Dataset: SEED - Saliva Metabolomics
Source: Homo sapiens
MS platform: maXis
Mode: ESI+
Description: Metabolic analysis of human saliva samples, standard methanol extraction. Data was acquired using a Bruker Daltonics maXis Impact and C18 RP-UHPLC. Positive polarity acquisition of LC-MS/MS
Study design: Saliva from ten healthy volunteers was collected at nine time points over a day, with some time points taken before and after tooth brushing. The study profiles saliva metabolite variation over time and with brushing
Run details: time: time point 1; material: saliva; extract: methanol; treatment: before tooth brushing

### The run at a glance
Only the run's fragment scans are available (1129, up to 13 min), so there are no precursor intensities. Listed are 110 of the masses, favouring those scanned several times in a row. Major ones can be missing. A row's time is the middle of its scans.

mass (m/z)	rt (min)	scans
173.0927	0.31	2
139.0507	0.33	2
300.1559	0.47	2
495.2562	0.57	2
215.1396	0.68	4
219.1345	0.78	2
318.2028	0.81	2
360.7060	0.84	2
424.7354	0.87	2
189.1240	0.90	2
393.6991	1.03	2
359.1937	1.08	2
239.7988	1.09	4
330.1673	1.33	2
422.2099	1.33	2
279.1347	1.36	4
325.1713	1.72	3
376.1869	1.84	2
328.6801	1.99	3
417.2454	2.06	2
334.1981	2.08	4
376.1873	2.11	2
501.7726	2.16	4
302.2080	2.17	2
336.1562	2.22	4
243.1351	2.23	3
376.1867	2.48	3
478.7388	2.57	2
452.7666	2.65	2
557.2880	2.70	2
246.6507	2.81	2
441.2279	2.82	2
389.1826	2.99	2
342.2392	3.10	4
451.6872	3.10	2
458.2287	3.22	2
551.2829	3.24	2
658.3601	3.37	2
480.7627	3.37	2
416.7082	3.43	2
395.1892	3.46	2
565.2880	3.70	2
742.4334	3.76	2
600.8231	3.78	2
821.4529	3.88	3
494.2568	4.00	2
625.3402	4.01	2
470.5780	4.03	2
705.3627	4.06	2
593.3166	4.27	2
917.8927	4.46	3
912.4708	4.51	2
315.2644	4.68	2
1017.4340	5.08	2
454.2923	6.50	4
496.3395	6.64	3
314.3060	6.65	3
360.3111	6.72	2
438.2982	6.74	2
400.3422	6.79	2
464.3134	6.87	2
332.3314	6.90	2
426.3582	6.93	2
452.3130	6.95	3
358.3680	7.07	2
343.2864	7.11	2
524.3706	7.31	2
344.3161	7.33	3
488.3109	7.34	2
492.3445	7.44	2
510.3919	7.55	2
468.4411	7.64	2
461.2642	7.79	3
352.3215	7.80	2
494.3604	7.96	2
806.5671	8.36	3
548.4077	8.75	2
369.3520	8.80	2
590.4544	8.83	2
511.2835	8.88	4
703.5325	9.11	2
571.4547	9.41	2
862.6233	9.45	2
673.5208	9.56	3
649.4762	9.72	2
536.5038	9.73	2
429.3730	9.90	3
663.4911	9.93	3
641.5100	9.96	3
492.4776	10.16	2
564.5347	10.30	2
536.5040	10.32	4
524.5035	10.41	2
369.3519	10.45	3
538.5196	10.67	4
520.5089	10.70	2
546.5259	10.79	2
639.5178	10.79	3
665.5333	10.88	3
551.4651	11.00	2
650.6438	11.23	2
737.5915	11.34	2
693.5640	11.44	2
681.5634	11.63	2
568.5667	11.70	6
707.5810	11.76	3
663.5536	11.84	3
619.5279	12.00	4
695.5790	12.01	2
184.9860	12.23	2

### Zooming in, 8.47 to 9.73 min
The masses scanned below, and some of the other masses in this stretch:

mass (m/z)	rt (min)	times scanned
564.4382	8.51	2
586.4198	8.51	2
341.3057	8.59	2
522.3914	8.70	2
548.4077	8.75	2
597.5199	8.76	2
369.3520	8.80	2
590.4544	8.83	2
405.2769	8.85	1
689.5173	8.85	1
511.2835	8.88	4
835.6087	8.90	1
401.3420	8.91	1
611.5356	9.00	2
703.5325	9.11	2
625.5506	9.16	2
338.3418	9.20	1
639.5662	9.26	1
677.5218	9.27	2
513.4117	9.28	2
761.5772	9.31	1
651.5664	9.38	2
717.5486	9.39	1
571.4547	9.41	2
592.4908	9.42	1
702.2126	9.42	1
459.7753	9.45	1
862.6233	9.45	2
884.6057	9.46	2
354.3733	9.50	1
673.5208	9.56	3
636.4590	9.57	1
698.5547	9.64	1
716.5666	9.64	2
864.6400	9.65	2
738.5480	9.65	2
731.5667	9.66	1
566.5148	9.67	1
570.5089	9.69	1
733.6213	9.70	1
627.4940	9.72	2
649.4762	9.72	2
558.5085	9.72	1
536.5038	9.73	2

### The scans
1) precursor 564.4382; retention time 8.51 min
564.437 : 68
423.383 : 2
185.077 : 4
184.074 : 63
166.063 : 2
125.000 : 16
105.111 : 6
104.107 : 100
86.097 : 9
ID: Tentatively the lipid LPC O-22:1 (C30H62NO6P, [M+H]+).
Peaks:
  86.097 C5H12N+
  104.107 C5H14NO+
  125.000 C2H6O4P+
  184.074 C5H15NO4P+
  564.437 C30H63NO6P+ precursor

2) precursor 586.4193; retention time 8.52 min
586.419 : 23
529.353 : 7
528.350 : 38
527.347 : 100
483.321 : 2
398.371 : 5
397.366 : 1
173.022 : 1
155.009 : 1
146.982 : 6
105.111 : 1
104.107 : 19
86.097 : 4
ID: Appears at about the same time as scan 1, and together they fit one molecule, C30H62NO6P, as [M+H]+ there and [M+Na]+ here. Likely the lipid LPC O-22:1 (C30H62NO6P, [M+Na]+).
Peaks:
  104.107 C5H14NO+
  146.982 C2H5NaO4P+
  527.347 C27H53NaO6P+
  586.419 C30H62NNaO6P+ precursor

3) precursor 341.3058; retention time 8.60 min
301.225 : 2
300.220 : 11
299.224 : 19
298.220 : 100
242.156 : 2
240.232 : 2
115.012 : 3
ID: Ion formula probably C21H41O3+. This scan alone may not settle the call. Much of the strong signal is not assigned to this ion.

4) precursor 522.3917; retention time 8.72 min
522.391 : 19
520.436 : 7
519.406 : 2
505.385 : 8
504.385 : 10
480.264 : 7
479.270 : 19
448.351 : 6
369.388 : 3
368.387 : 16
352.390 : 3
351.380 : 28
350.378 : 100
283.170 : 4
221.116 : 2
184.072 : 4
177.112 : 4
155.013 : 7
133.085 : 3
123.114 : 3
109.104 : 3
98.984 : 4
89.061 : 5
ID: Likely the lipid LPE O-22:1 (C27H56NO6P, [M+H]+). This scan alone may not settle the call.
Peaks:
  350.378 C24H48N+
  504.385 C27H55NO5P+
  522.391 C27H57NO6P+ precursor

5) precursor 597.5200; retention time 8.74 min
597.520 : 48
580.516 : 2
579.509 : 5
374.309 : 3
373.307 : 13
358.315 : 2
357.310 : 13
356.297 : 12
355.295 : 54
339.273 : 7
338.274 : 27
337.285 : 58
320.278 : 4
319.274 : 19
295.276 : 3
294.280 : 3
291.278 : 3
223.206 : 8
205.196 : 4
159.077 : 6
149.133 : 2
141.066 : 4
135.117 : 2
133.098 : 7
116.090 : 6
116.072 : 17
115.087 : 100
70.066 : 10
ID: C35H69N2O5+; most likely C35H68N2O5 as [M+H]+. No structure assigned. Class: Carboxylic acids and derivatives.
Possible structures for C35H68N2O5 [M+H]+ (probability):
  CCCCCCCCCCCCC(CC(=O)NC(CCCN)C(=O)O)OC(=O)CCCCCCCCCCCC(C)C (in silico) 7%
  CC(C)CCCCCCCCCCCC(=O)OC(CCCCCCCCCC(C)C)CC(=O)NC(CCCN)C(=O)O (in silico) 5%
  not listed 88%
Peaks:
  70.066 C4H8N+
  115.087 C5H11N2O+
  116.072 C5H10NO2+
  133.098 C5H13N2O2+
  159.077 C6H11N2O3+
  223.206 C15H27O+
  319.274 C20H35N2O+
  337.285 C20H37N2O2+
  355.295 C20H39N2O3+
  373.307 C20H41N2O4+
  579.509 C35H67N2O4+
  597.520 C35H69N2O5+ precursor

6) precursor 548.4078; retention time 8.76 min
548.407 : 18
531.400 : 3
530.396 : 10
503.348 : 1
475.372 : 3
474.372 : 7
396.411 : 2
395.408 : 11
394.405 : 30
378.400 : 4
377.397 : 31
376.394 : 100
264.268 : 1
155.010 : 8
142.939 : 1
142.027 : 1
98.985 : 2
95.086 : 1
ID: Likely the lipid LPE O-24:2 (C29H58NO6P, [M+H]+).
Peaks:
  155.010 C3H8O5P+
  376.394 C26H50N+
  394.405 C26H52NO+
  474.372 C26H53NO4P+
  530.396 C29H57NO5P+
  548.407 C29H59NO6P+ precursor

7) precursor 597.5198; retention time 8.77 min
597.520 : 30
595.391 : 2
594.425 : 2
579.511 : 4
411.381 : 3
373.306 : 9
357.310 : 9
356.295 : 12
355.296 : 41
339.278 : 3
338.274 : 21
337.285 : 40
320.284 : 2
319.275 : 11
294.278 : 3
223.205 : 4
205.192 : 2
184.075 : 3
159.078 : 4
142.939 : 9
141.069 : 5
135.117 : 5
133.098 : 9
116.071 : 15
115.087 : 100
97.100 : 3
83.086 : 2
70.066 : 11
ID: C35H69N2O5+; most likely C35H68N2O5 as [M+H]+. No structure assigned.
Possible structures for C35H68N2O5 [M+H]+ (probability):
  CCCCCCCCCCCCC(CC(=O)NC(CCCN)C(=O)O)OC(=O)CCCCCCCCCCCC(C)C (in silico) 7%
  CC(C)CCCCCCCCCCCC(=O)OC(CCCCCCCCCC(C)C)CC(=O)NC(CCCN)C(=O)O (in silico) 5%
  not listed 88%
Peaks:
  115.087 C5H11N2O+
  116.071 C5H10NO2+
  133.098 C5H13N2O2+
  135.117 C10H15+
  223.205 C15H27O+
  319.275 C20H35N2O+
  337.285 C20H37N2O2+
  355.296 C20H39N2O3+
  373.306 C20H41N2O4+
  579.511 C35H67N2O4+
  597.520 C35H69N2O5+ precursor

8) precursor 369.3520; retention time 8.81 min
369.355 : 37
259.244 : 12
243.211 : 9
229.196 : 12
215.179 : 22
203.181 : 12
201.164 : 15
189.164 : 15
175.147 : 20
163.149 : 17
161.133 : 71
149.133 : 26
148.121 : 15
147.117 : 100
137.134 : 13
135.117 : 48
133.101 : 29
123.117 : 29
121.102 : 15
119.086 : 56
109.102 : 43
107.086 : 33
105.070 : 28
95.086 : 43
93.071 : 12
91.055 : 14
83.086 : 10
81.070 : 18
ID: The ion is C27H45+. Class: Steroids and steroid derivatives.
Peaks:
  81.070 C6H9+
  83.086 C6H11+
  91.055 C7H7+
  93.071 C7H9+
  95.086 C7H11+
  105.070 C8H9+
  107.086 C8H11+
  109.102 C8H13+
  119.086 C9H11+
  121.102 C9H13+
  123.117 C9H15+
  133.101 C10H13+
  135.117 C10H15+
  147.117 C11H15+
  149.133 C11H17+
  161.133 C12H17+
  163.149 C12H19+
  189.164 C14H21+
  201.164 C15H21+
  229.196 C17H25+
  243.211 C18H27+
  259.244 C19H31+
  369.355 C27H45+ precursor

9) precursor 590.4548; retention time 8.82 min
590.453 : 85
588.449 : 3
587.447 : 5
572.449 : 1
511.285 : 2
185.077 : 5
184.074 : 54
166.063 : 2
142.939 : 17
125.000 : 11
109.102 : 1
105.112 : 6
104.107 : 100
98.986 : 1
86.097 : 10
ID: Tentatively the lipid LPC O-24:2 (C32H64NO6P, [M+H]+).
Peaks:
  86.097 C5H12N+
  104.107 C5H14NO+
  125.000 C2H6O4P+
  184.074 C5H15NO4P+

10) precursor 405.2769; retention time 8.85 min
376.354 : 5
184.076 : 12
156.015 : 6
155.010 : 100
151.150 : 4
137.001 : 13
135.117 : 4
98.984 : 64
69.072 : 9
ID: Ion formula probably C21H42O5P+.
Possible structures for C21H41O5P [M+H]+ (probability):
  1-o-(9z-octadecenyl)-glycero-2,3-cyclic-phosphate, CCCCCCCCC=CCCCCCCCCOCC1COP(=O)(O)O1 18%
  not listed 82%
Peaks:
  98.984 H4O4P+
  137.001 C3H6O4P+
  155.010 C3H8O5P+

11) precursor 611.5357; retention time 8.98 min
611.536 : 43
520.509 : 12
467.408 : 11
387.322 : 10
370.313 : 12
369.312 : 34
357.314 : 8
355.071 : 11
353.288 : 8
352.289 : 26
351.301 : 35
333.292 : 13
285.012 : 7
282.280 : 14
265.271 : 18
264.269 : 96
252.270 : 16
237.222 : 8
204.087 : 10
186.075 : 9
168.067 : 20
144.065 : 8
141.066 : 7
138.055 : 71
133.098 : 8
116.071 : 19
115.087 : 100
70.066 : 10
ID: Ion formula probably C36H71N2O5+.
Possible structures for C36H70N2O5 [M+H]+ (probability):
  CCCCCCCCCCCCCC(CC(=O)NC(CCCN)C(=O)O)OC(=O)CCCCCCCCCCCC(C)C (in silico) 8%
  CC(C)CCCCCCCCCCCC(=O)OC(CCCCCCCCCCC(C)C)CC(=O)NC(CCCN)C(=O)O (in silico) 6%
  not listed 86%
Peaks:
  70.066 C4H8N+
  115.087 C5H11N2O+
  116.071 C5H10NO2+
  133.098 C5H13N2O2+
  138.055 C7H8NO2+
  141.066 C6H9N2O2+
  144.065 C6H10NO3+
  168.067 C8H10NO3+
  204.087 C8H14NO5+
  237.222 C16H29O+
  252.270 C17H34N+
  264.269 C18H34N+
  282.280 C18H36NO+
  333.292 C21H37N2O+
  351.301 C21H39N2O2+
  357.314 C20H41N2O3+
  369.312 C21H41N2O3+
  387.322 C21H43N2O4+
  467.408 C29H55O4+
  520.509 C34H66NO2+
  611.536 C36H71N2O5+ precursor

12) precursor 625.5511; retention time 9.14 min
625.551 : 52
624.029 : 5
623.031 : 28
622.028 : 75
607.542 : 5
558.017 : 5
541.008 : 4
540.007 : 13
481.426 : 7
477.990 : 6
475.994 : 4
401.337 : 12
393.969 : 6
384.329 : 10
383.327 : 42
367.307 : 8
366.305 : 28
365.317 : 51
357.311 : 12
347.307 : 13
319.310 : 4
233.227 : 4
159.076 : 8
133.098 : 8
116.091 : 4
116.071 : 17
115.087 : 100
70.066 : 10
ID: C37H73N2O5+; most likely C37H72N2O5 as [M+H]+. No structure assigned. Class: Carboxylic acids and derivatives.
Possible structures for C37H72N2O5 [M+H]+ (probability):
  Ornithine-containing lipid, CC(C)CCCCCCCCCCCC(=O)OC(CCCCCCCCCCCC(C)C)CC(=O)NC(CCCN)C(=O)O 15%
  CCCCCCCCCCCCCCC(CC(=O)NC(CCCN)C(=O)O)OC(=O)CCCCCCCCCCCC(C)C (in silico) 3%
  not listed 82%
Peaks:
  70.066 C4H8N+
  115.087 C5H11N2O+
  116.071 C5H10NO2+
  133.098 C5H13N2O2+
  159.076 C6H11N2O3+
  319.310 C21H39N2+
  357.311 C20H41N2O3+
  365.317 C22H41N2O2+
  383.327 C22H43N2O3+
  401.337 C22H45N2O4+
  481.426 C30H57O4+
  607.542 C37H71N2O4+
  625.551 C37H73N2O5+ precursor

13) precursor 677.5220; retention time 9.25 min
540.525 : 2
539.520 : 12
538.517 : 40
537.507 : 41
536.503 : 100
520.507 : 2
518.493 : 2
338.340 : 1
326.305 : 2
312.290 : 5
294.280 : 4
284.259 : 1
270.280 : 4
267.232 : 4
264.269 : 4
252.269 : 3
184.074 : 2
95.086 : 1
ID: C38H74KN2O5+; most likely C38H74N2O5 as [M+K]+. No structure assigned. Another ion of the same compound would help confirm this.
Peaks:
  264.269 C18H34N+
  294.280 C19H36NO+
  312.290 C19H38NO2+
  536.503 C34H66NO3+

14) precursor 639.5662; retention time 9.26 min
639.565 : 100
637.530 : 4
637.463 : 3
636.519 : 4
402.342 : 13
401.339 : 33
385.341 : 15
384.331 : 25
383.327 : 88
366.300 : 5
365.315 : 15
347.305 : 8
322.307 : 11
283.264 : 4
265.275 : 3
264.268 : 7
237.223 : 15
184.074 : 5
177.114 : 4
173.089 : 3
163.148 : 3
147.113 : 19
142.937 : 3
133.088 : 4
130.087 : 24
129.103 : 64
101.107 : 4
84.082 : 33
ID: Elutes with scan 13, and together they fit one molecule, C38H74N2O5, as [M+K]+ there and [M+H]+ here. That would make the ion C38H75N2O5+.
Possible structures for C38H74N2O5 [M+H]+ (probability):
  CCCCCCCCCCCCCCCC(=O)OC(CCCCCCCCCCCCC)CC(=O)NC(CCCCN)C(=O)O (in silico) 15%
  CCCCCCCCCCCCCCCC(=O)NCCCCC(NC(=O)CC(O)CCCCCCCCCCCCC)C(=O)O (in silico) 5%
  not listed 80%
Peaks:
  84.082 C5H10N+
  101.107 C5H13N2+
  129.103 C6H13N2O+
  130.087 C6H12NO2+
  147.113 C6H15N2O2+
  237.223 C16H29O+
  283.264 C18H35O2+
  366.300 C22H40NO3+
  383.327 C22H43N2O3+
  401.339 C22H45N2O4+
  639.565 C38H75N2O5+ precursor

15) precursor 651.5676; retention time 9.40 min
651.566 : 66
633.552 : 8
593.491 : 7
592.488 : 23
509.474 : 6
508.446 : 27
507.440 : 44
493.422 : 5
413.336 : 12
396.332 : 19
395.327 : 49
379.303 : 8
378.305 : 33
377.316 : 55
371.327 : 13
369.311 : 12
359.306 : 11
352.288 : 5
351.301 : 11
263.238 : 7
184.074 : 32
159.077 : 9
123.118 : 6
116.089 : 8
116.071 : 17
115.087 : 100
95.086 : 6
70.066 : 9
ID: By mass alone: 159.077 C6H11N2O3+, 123.118 C9H15+, 116.071 C5H10NO2+, 115.087 C5H11N2O+, 95.086 C7H11+, 70.066 C4H8N+. Formula: undetermined. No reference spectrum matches.

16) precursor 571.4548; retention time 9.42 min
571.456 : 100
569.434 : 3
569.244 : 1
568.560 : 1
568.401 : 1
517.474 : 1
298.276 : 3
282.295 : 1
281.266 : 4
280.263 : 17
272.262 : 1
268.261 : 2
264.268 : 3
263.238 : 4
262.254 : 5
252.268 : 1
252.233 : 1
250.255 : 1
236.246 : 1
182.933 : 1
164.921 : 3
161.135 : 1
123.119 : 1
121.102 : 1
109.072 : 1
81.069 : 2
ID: By mass alone: 121.102 C9H13+, 81.069 C6H9+. Formula: undetermined. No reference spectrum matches.

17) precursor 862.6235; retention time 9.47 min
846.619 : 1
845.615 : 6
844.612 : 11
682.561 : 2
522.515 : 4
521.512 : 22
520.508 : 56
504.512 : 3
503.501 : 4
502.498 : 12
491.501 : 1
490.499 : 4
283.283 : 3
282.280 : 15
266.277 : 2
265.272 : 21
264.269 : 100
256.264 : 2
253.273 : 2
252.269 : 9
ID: Hex2Cer 18:1;O2/16:0, C46H87NO13, [M+H]+ (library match). Double-bond positions are not determined. Class: dihexosylceramide.
Peaks:
  252.269 C17H34N+
  256.264 C16H34NO+
  264.269 C18H34N+
  282.280 C18H36NO+
  490.499 C33H64NO+
  502.498 C34H64NO+
  520.508 C34H66NO2+
  682.561 C40H76NO7+
  844.612 C46H86NO12+

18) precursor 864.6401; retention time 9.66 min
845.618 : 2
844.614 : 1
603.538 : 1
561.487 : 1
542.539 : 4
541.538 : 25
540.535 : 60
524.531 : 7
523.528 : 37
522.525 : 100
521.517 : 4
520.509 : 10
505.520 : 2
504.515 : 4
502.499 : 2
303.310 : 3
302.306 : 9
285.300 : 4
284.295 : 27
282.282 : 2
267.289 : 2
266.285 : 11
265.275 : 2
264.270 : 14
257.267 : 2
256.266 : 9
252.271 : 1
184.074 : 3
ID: Tentatively the lipid Hex2Cer 34:0;O2 (C46H89NO13, [M+H]+).
Peaks:
  264.270 C18H34N+
  266.285 C18H36N+
  284.295 C18H38NO+
  302.306 C18H40NO2+
  504.515 C34H66NO+
  520.509 C34H66NO2+
  522.525 C34H68NO2+
  540.535 C34H70NO3+

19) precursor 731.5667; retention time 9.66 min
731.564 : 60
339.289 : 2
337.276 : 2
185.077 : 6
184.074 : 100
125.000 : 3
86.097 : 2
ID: Formula candidates: C40H80N2O7P+, score 0.19. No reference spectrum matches.

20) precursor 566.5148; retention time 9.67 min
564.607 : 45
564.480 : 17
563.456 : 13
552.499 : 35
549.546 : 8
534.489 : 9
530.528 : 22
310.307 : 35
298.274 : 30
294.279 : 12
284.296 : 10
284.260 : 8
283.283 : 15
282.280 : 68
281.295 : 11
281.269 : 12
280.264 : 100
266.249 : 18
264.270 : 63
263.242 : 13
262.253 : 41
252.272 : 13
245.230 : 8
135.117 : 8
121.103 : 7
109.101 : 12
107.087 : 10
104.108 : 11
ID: The ion is C35H68NO4+.
Peaks:
  104.108 C5H14NO+
  107.087 C8H11+
  109.101 C8H13+
  135.117 C10H15+
  262.253 C18H32N+
  264.270 C18H34N+
  266.249 C17H32NO+
  280.264 C18H34NO+
  282.280 C18H36NO+
  284.260 C17H34NO2+
  284.296 C18H38NO+
  294.279 C19H36NO+
  298.274 C18H36NO2+
  534.489 C34H64NO3+
  552.499 C34H66NO4+

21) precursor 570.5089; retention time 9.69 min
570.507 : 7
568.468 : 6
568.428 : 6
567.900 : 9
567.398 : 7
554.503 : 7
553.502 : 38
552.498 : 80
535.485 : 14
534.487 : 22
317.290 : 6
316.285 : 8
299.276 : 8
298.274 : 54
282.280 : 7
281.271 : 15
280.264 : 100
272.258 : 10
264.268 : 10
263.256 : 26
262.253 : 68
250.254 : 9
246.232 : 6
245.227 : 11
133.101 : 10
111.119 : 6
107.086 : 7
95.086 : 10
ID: C34H68NO5+; most likely C34H67NO5 as [M+H]+. No structure assigned.
Peaks:
  95.086 C7H11+
  107.086 C8H11+
  133.101 C10H13+
  245.227 C18H29+
  250.254 C17H32N+
  262.253 C18H32N+
  272.258 C16H34NO2+
  280.264 C18H34NO+
  282.280 C18H36NO+
  298.274 C18H36NO2+
  316.285 C18H38NO3+
  534.487 C34H64NO3+
  552.498 C34H66NO4+
  570.507 C34H68NO5+ precursor

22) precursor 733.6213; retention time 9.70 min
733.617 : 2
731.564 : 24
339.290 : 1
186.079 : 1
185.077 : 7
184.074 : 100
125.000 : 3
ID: SM 36:0;O2, C41H85N2O6P, [M+H]+; sphingomyelin by its class-specific fragments. Only the total of carbons and double bonds is known.
Peaks:
  184.074 C5H15NO4P+
  733.617 C41H86N2O6P+ precursor

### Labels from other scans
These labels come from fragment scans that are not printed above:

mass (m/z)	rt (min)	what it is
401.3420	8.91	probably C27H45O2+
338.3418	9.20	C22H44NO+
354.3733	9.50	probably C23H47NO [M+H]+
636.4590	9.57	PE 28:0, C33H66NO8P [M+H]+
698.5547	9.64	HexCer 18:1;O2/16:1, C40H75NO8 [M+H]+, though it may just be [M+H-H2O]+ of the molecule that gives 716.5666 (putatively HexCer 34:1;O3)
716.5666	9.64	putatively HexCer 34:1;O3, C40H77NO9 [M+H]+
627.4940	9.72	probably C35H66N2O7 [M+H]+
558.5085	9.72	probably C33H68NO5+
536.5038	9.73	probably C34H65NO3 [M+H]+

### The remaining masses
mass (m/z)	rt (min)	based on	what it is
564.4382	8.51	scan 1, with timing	probably [M+H]+ of the molecule that gives 586.4198 (likely LPC O-22:1)
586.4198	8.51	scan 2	likely LPC O-22:1, C30H62NO6P [M+Na]+
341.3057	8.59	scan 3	tentatively C21H41O3+ (the spectrum may be mixed)
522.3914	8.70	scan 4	likely LPE O-22:1, C27H56NO6P [M+H]+
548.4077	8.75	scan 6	likely LPE O-24:2, C29H58NO6P [M+H]+
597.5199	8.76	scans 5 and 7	probably C35H68N2O5 [M+H]+
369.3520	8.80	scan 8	C27H45+
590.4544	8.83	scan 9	tentatively LPC O-24:2, C32H64NO6P [M+H]+
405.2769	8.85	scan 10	tentatively C21H42O5P+
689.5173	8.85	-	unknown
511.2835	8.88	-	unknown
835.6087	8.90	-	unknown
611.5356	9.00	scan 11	tentatively C36H71N2O5+
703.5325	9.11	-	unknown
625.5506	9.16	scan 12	probably C37H72N2O5 [M+H]+
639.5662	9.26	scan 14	probably C38H74N2O5 [M+H]+
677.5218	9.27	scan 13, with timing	probably [M+K]+ of the molecule that gives 639.5662 (C38H74N2O5)
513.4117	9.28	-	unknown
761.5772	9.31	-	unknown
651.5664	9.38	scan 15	unknown
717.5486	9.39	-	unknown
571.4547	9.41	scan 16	unknown
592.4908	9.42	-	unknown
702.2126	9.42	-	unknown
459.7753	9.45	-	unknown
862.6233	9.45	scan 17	putatively Hex2Cer 18:1;O2/16:0, C46H87NO13 [M+H]+
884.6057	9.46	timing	probably [M+Na]+ of the molecule that gives 862.6233 (putatively Hex2Cer 18:1;O2/16:0)
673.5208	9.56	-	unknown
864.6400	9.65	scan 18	tentatively Hex2Cer 34:0;O2, C46H89NO13 [M+H]+
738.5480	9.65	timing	probably [M+Na]+ of the molecule that gives 716.5666 (putatively HexCer 34:1;O3)
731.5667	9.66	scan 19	unknown
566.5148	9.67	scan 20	C35H68NO4+
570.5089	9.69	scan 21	probably C34H67NO5 [M+H]+
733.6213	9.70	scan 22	SM 36:0;O2, C41H85N2O6P [M+H]+
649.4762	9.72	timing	probably [M+Na]+ of the molecule that gives 627.4940 (C35H66N2O7)

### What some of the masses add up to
- At 8.51 min, 2 masses probably come from one molecule, likely LPC O-22:1 (C30H62NO6P): 586.4198 [M+Na]+ and 564.4382 [M+H]+.
- At 9.26 min, 2 masses probably come from one molecule, C38H74N2O5: 639.5662 [M+H]+ and 677.5218 [M+K]+.
- At 9.45 min, 2 masses probably come from one molecule, putatively Hex2Cer 18:1;O2/16:0 (C46H87NO13): 862.6233 [M+H]+ and 884.6057 [M+Na]+.
- At 9.64 min, 2 masses probably come from one molecule, putatively HexCer 34:1;O3 (C40H77NO9): 716.5666 [M+H]+ and 738.5480 [M+Na]+.
- At 9.72 min, 2 masses probably come from one molecule, C35H66N2O7: 627.4940 [M+H]+ and 649.4762 [M+Na]+.